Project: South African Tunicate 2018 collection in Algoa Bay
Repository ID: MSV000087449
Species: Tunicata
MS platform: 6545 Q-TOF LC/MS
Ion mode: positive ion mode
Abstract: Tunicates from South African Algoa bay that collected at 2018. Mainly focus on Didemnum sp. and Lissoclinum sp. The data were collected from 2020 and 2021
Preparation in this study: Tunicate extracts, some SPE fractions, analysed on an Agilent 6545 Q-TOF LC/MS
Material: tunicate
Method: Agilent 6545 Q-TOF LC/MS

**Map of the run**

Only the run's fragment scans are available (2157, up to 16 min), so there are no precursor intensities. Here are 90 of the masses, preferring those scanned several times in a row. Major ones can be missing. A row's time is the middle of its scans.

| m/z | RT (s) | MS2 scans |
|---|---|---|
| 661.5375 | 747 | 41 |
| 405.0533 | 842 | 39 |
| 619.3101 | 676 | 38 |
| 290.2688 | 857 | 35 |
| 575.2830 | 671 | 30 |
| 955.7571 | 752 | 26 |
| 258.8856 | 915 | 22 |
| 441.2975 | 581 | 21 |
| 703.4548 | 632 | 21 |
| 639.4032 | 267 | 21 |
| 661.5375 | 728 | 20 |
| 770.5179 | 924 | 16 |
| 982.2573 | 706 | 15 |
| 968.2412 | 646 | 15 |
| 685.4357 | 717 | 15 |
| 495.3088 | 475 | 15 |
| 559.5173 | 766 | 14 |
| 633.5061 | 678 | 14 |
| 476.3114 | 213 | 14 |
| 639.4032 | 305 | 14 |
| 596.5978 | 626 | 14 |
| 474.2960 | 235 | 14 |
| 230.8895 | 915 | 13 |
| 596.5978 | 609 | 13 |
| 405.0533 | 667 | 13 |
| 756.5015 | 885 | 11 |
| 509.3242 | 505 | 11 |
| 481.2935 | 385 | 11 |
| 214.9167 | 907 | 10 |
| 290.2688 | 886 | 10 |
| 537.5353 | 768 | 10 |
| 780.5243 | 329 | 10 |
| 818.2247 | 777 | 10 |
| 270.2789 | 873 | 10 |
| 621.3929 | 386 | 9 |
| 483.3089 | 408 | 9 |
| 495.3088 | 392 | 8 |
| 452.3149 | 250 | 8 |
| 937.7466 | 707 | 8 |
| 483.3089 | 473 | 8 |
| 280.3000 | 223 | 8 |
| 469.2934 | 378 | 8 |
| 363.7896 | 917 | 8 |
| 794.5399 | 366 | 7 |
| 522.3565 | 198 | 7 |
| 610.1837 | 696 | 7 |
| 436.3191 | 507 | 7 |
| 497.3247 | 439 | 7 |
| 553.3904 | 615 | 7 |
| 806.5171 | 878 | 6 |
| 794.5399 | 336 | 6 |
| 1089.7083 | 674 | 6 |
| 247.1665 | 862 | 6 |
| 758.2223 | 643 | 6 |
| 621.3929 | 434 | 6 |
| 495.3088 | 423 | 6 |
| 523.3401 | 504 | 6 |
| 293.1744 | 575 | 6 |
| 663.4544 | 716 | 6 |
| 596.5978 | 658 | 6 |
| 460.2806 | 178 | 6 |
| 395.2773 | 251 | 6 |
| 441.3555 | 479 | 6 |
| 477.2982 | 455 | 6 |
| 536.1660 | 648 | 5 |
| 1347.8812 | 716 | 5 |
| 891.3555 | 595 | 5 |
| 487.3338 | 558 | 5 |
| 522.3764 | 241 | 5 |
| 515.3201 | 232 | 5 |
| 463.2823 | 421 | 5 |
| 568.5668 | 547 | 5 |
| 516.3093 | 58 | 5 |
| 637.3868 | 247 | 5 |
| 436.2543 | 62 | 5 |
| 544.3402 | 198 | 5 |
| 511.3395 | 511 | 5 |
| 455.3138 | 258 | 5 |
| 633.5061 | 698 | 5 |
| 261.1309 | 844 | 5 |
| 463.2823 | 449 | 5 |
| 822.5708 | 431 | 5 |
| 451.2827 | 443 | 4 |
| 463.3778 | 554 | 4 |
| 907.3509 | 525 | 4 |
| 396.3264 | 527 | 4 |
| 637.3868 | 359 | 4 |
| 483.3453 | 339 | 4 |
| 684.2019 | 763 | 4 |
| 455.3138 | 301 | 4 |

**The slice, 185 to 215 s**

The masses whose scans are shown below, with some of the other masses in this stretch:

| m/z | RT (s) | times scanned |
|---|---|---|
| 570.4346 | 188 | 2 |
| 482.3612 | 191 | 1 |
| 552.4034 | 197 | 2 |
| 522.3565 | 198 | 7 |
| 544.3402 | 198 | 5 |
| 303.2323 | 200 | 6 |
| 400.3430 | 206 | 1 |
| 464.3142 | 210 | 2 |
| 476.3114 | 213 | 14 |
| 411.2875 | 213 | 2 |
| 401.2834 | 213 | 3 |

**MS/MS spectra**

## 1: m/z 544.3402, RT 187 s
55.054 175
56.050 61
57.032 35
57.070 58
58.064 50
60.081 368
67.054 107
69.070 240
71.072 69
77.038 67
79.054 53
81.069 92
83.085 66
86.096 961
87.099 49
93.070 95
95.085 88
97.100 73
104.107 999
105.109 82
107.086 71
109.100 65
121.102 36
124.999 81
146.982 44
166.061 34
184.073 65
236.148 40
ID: Best ion formula, uncertain: C26H52NNaO7P+. This scan alone may not settle the call. Confidence 0.84.
Fragment ions:
  146.982 C2H5NaO4P+
  107.086 C8H11+
  104.107 C5H14NO+
  95.085 C7H11+
  93.070 C7H9+
  86.096 C5H12N+
  83.085 C6H11+
  81.069 C6H9+
  79.054 C6H7+
  77.038 C6H5+
  69.070 C5H9+
  67.054 C5H7+
  60.081 C3H10N+
  58.064 C3H8N+
  57.070 C4H9+
  56.050 C3H6N+
  55.054 C4H7+

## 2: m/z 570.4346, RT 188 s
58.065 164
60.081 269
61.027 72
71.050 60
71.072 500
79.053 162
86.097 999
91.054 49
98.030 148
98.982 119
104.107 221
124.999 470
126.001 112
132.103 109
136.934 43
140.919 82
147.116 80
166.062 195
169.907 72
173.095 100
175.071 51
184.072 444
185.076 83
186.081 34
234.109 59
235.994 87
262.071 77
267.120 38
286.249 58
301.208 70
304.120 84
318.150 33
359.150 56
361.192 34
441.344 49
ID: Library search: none. No formula scored well. Low-mass fragments fit 147.116 C11H15+, 104.107 C5H14NO+, 86.097 C5H12N+, 79.053 C6H7+, 60.081 C3H10N+, 58.065 C3H8N+. Often a marker: 104.107 (choline); isomers are possible.

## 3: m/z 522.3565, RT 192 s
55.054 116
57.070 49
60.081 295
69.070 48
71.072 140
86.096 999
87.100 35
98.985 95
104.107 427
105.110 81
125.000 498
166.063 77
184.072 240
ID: C26H53NO7P, [M]+: LPC 18:1 or an isomer (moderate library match).
Fragment ions:
  184.072 C5H15NO4P+
  166.063 C5H13NO3P+
  125.000 C2H6O4P+
  104.107 C5H14NO+
  98.985 H4O4P+
  86.096 C5H12N+
  69.070 C5H9+
  60.081 C3H10N+
  57.070 C4H9+
  55.054 C4H7+

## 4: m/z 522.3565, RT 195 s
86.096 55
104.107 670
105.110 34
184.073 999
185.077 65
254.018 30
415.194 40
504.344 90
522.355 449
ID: Fragments are those of a lysophosphatidylcholine. Mass fits LPC 18:1, C26H52NO7P, as [M+H]+.
Fragment ions:
  522.355 C26H53NO7P+ precursor
  504.344 C26H51NO6P+ (H2O lost)
  184.073 C5H15NO4P+
  104.107 C5H14NO+
  86.096 C5H12N+

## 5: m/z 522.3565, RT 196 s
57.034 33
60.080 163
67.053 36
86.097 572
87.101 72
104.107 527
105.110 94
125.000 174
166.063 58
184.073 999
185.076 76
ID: Level 3: LPC 18:1 | C26H52NO7P | [M+H]+.
Fragment ions:
  184.073 C5H15NO4P+
  125.000 C2H6O4P+
  104.107 C5H14NO+
  86.097 C5H12N+
  60.080 C3H10N+

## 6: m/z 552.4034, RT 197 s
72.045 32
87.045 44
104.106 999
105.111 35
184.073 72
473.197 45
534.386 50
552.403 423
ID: A weak lead: LPC 20:0, C28H58NO7P, [M+H]+. Confidence 0.58.
Fragment ions:
  552.403 C28H59NO7P+ precursor
  184.073 C5H15NO4P+
  104.106 C5H14NO+

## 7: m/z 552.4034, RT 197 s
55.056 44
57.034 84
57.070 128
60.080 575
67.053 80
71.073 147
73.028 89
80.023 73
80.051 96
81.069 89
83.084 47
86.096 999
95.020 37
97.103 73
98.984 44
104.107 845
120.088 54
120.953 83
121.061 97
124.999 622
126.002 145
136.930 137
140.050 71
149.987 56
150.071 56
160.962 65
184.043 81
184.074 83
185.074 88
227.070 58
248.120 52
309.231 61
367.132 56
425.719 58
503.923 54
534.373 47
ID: A weak lead: LPC 20:0, C28H58NO7P, [M+H]+. This scan alone may not settle the call. Confidence 0.54.
Fragment ions:
  140.050 C10H6N+
  124.999 C2H6O4P+
  104.107 C5H14NO+
  98.984 H4O4P+
  86.096 C5H12N+
  81.069 C6H9+
  73.028 C3H5O2+
  60.080 C3H10N+
  57.070 C4H9+

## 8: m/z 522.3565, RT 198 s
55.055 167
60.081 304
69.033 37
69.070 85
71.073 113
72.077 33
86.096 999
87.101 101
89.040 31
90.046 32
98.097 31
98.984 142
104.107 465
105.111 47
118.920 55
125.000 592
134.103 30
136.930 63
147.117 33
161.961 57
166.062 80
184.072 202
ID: Tentative: LPC 18:1 (C26H53NO7P, [M]+).
Fragment ions:
  184.072 C5H15NO4P+
  166.062 C5H13NO3P+
  125.000 C2H6O4P+
  104.107 C5H14NO+
  98.984 H4O4P+
  86.096 C5H12N+
  69.070 C5H9+
  60.081 C3H10N+
  55.055 C4H7+

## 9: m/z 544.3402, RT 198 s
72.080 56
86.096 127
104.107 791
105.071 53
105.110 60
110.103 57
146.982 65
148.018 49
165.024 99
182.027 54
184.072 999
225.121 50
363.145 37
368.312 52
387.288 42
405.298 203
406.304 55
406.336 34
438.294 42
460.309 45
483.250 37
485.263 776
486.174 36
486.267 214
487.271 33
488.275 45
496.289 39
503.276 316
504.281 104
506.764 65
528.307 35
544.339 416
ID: Appears at about the same time as scan 4, and the two masses fit one molecule, C26H52NO7P, as [M+H]+ there and [M+Na]+ here. Going by this scan only: Likely the lipid LPC 20:4 (C28H50NO7P, [M+H]+). Confidence 0.72.
Fragment ions:
  544.339 C28H51NO7P+ precursor
  488.275 C24H43NO7P+ (C4H8 lost)
  485.263 C25H42O7P+ (C3H9N lost)
  405.298 C25H41O4+
  387.288 C25H39O3+
  184.072 C5H15NO4P+
  105.071 C8H9+
  104.107 C5H14NO+
  86.096 C5H12N+
  72.080 C4H10N+

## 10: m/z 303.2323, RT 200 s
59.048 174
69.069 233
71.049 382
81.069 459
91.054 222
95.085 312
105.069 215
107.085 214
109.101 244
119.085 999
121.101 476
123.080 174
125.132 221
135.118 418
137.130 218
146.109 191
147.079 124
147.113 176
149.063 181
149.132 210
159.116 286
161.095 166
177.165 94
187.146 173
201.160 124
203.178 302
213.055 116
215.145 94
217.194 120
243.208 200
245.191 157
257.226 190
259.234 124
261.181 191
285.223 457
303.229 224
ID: Composition C20H31O2+; not identified further. Confidence 1.00.
Fragment ions:
  303.229 C20H31O2+ precursor
  257.226 C19H29+ (CH2O2 lost)
  217.194 C16H25+ (C4H6O2 lost)
  203.178 C15H23+
  159.116 C12H15+
  149.132 C11H17+
  147.079 C10H11O+
  146.109 C11H14+•
  125.132 C9H17+
  123.080 C8H11O+
  121.101 C9H13+
  119.085 C9H11+
  109.101 C8H13+
  107.085 C8H11+
  105.069 C8H9+
  95.085 C7H11+
  91.054 C7H7+
  81.069 C6H9+
  71.049 C4H7O+
  69.069 C5H9+
  59.048 C3H7O+

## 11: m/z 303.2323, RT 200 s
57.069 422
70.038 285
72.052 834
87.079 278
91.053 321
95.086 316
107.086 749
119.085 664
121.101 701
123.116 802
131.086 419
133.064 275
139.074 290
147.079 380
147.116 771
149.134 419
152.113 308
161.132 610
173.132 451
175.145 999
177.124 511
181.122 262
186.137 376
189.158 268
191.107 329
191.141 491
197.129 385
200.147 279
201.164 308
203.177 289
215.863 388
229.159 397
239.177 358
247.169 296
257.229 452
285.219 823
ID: Composition C20H31O2+; not identified further.

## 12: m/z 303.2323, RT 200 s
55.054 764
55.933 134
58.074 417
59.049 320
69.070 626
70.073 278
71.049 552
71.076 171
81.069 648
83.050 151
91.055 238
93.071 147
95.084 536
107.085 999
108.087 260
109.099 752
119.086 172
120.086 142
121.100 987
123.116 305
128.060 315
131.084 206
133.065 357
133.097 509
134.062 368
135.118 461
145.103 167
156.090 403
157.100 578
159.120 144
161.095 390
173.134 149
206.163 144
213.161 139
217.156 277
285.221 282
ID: Composition C20H31O2+; not identified further. Confidence 1.00.
Fragment ions:
  285.221 C20H29O+ (H2O lost)
  161.095 C11H13O+
  133.065 C9H9O+
  131.084 C10H11+
  123.116 C9H15+
  121.100 C9H13+
  119.086 C9H11+
  107.085 C8H11+
  91.055 C7H7+
  83.050 C5H7O+
  81.069 C6H9+
  71.049 C4H7O+
  69.070 C5H9+
  59.049 C3H7O+
  55.054 C4H7+
Chance of each structure for C20H30O2 [M+H]+:
  Norethandrolone, CCC1(O)CCC2C3CCC4=CC(=O)CCC4C3CCC21C: 0.10
  Mibolerone, CC1CC2=CC(=O)CCC2C2CCC3(C)C(CCC3(C)O)C12: 0.05
  something else: 0.85

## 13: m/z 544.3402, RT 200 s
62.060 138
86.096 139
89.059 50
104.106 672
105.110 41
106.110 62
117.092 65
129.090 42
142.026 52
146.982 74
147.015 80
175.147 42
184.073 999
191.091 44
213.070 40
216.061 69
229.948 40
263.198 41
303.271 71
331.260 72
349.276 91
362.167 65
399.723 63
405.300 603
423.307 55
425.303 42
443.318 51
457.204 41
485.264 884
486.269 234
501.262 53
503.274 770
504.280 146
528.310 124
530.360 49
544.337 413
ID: Appears at about the same time as scan 4, and together they fit one molecule, C26H52NO7P, as [M+H]+ there and [M+Na]+ here. That would make the ion C26H52NNaO7P+.
Fragment ions:
  544.337 C26H52NNaO7P+ precursor
  485.264 C23H43NaO7P+ (C3H9N lost)
  425.303 C21H46O6P+
  405.300 C25H41O4+
  331.260 C20H36NaO2+
  175.147 C13H19+
  146.982 C2H5NaO4P+
  129.090 C7H13O2+
  104.106 C5H14NO+
  86.096 C5H12N+
  62.060 C2H8NO+

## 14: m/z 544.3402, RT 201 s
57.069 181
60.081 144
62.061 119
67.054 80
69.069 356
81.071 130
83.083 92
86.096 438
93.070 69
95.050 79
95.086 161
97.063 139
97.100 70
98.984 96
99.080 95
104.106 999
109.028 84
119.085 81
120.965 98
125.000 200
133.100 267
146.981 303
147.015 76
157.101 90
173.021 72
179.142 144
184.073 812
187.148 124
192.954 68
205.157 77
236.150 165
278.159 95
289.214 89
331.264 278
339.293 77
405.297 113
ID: Elutes with scan 4, and the two masses fit one molecule, C26H52NO7P, as [M+H]+ there and [M+Na]+ here. Likely the lipid LPC 18:1 (C26H52NO7P, [M+Na]+). This ion alone may not settle the call. Confidence 0.79.
Fragment ions:
  205.157 C14H21O+
  187.148 C14H19+
  179.142 C12H19O+
  157.101 C12H13+
  146.981 C2H5NaO4P+
  133.100 C10H13+
  119.085 C9H11+
  109.028 C6H5O2+
  104.106 C5H14NO+
  99.080 C6H11O+
  97.100 C7H13+
  97.063 C4H10NaO+
  95.086 C7H11+
  95.050 C6H7O+
  93.070 C7H9+
  86.096 C5H12N+
  81.071 C6H9+
  69.069 C5H9+
  67.054 C5H7+
  62.061 C2H8NO+
  60.081 C3H10N+
  57.069 C4H9+

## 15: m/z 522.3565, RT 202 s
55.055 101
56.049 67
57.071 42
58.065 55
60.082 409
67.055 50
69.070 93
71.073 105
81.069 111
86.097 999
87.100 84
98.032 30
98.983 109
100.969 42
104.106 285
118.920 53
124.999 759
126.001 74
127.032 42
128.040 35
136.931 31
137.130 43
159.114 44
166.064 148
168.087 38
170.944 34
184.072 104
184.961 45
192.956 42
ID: Tentative: LPC 18:1 (C26H53NO7P, [M]+). Double-bond position and branching are not determined.
Fragment ions:
  184.072 C5H15NO4P+
  166.064 C12H8N+
  124.999 C2H6O4P+
  104.106 C5H14NO+
  98.983 H4O4P+
  86.097 C5H12N+
  81.069 C6H9+
  69.070 C5H9+
  67.055 C5H7+
  60.082 C3H10N+
  58.065 C3H8N+
  56.049 C3H6N+
  55.055 C4H7+

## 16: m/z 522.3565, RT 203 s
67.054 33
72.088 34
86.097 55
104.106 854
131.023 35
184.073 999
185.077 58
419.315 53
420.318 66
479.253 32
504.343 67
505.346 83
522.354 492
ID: Level 3: LPC 18:1 | C26H52NO7P | [M+H]+. Double-bond position and branching are not determined.
Fragment ions:
  522.354 C26H53NO7P+ precursor
  504.343 C26H51NO6P+ (H2O lost)
  419.315 C26H43O4+
  184.073 C5H15NO4P+
  104.106 C5H14NO+
  86.097 C5H12N+

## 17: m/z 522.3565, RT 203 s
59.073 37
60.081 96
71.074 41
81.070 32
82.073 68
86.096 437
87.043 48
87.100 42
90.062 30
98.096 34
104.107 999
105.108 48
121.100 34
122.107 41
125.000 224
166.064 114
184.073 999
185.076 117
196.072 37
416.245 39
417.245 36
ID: LPC 18:1, C26H52NO7P, [M+H]+; lysophosphatidylcholine by its class-specific fragments. Double-bond position and branching are not determined.
Fragment ions:
  184.073 C5H15NO4P+
  125.000 C2H6O4P+
  104.107 C5H14NO+
  87.043 C4H7O2+
  86.096 C5H12N+
  60.081 C3H10N+

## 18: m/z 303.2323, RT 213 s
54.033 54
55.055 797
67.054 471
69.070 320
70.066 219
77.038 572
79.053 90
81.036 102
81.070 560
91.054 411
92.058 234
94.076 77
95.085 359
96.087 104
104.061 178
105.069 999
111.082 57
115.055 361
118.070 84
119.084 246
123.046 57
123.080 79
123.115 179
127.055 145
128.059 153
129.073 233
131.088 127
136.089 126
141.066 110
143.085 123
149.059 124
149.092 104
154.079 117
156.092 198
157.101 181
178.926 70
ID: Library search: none. No formula scored well. Low-mass fragments fit 157.101 C12H13+, 143.085 C11H11+, 105.069 C8H9+, 95.085 C7H11+, 91.054 C7H7+, 81.070 C6H9+, 77.038 C6H5+, 69.070 C5H9+, 67.054 C5H7+, 54.033 C3H4N+. Often a marker: 91.054 (benzyl or tropylium); isomers are possible.

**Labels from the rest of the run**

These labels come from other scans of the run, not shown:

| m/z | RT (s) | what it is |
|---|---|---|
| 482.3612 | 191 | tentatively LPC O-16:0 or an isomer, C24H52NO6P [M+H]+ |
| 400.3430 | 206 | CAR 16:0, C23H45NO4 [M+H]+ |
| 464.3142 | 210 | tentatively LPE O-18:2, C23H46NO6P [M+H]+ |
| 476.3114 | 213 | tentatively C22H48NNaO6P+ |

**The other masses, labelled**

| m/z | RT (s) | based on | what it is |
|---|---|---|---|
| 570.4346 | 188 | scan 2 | unknown |
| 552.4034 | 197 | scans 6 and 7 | tentatively LPC 20:0, C28H58NO7P [M+H]+ |
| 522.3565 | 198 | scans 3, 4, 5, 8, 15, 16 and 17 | LPC 18:1, C26H52NO7P [M+H]+ |
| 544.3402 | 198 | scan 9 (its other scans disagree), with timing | likely LPC 20:4, C28H50NO7P [M+H]+, though it may just be [M+Na]+ of the molecule that gives 522.3565 (LPC 18:1) |
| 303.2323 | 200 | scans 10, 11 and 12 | C20H31O2+ |
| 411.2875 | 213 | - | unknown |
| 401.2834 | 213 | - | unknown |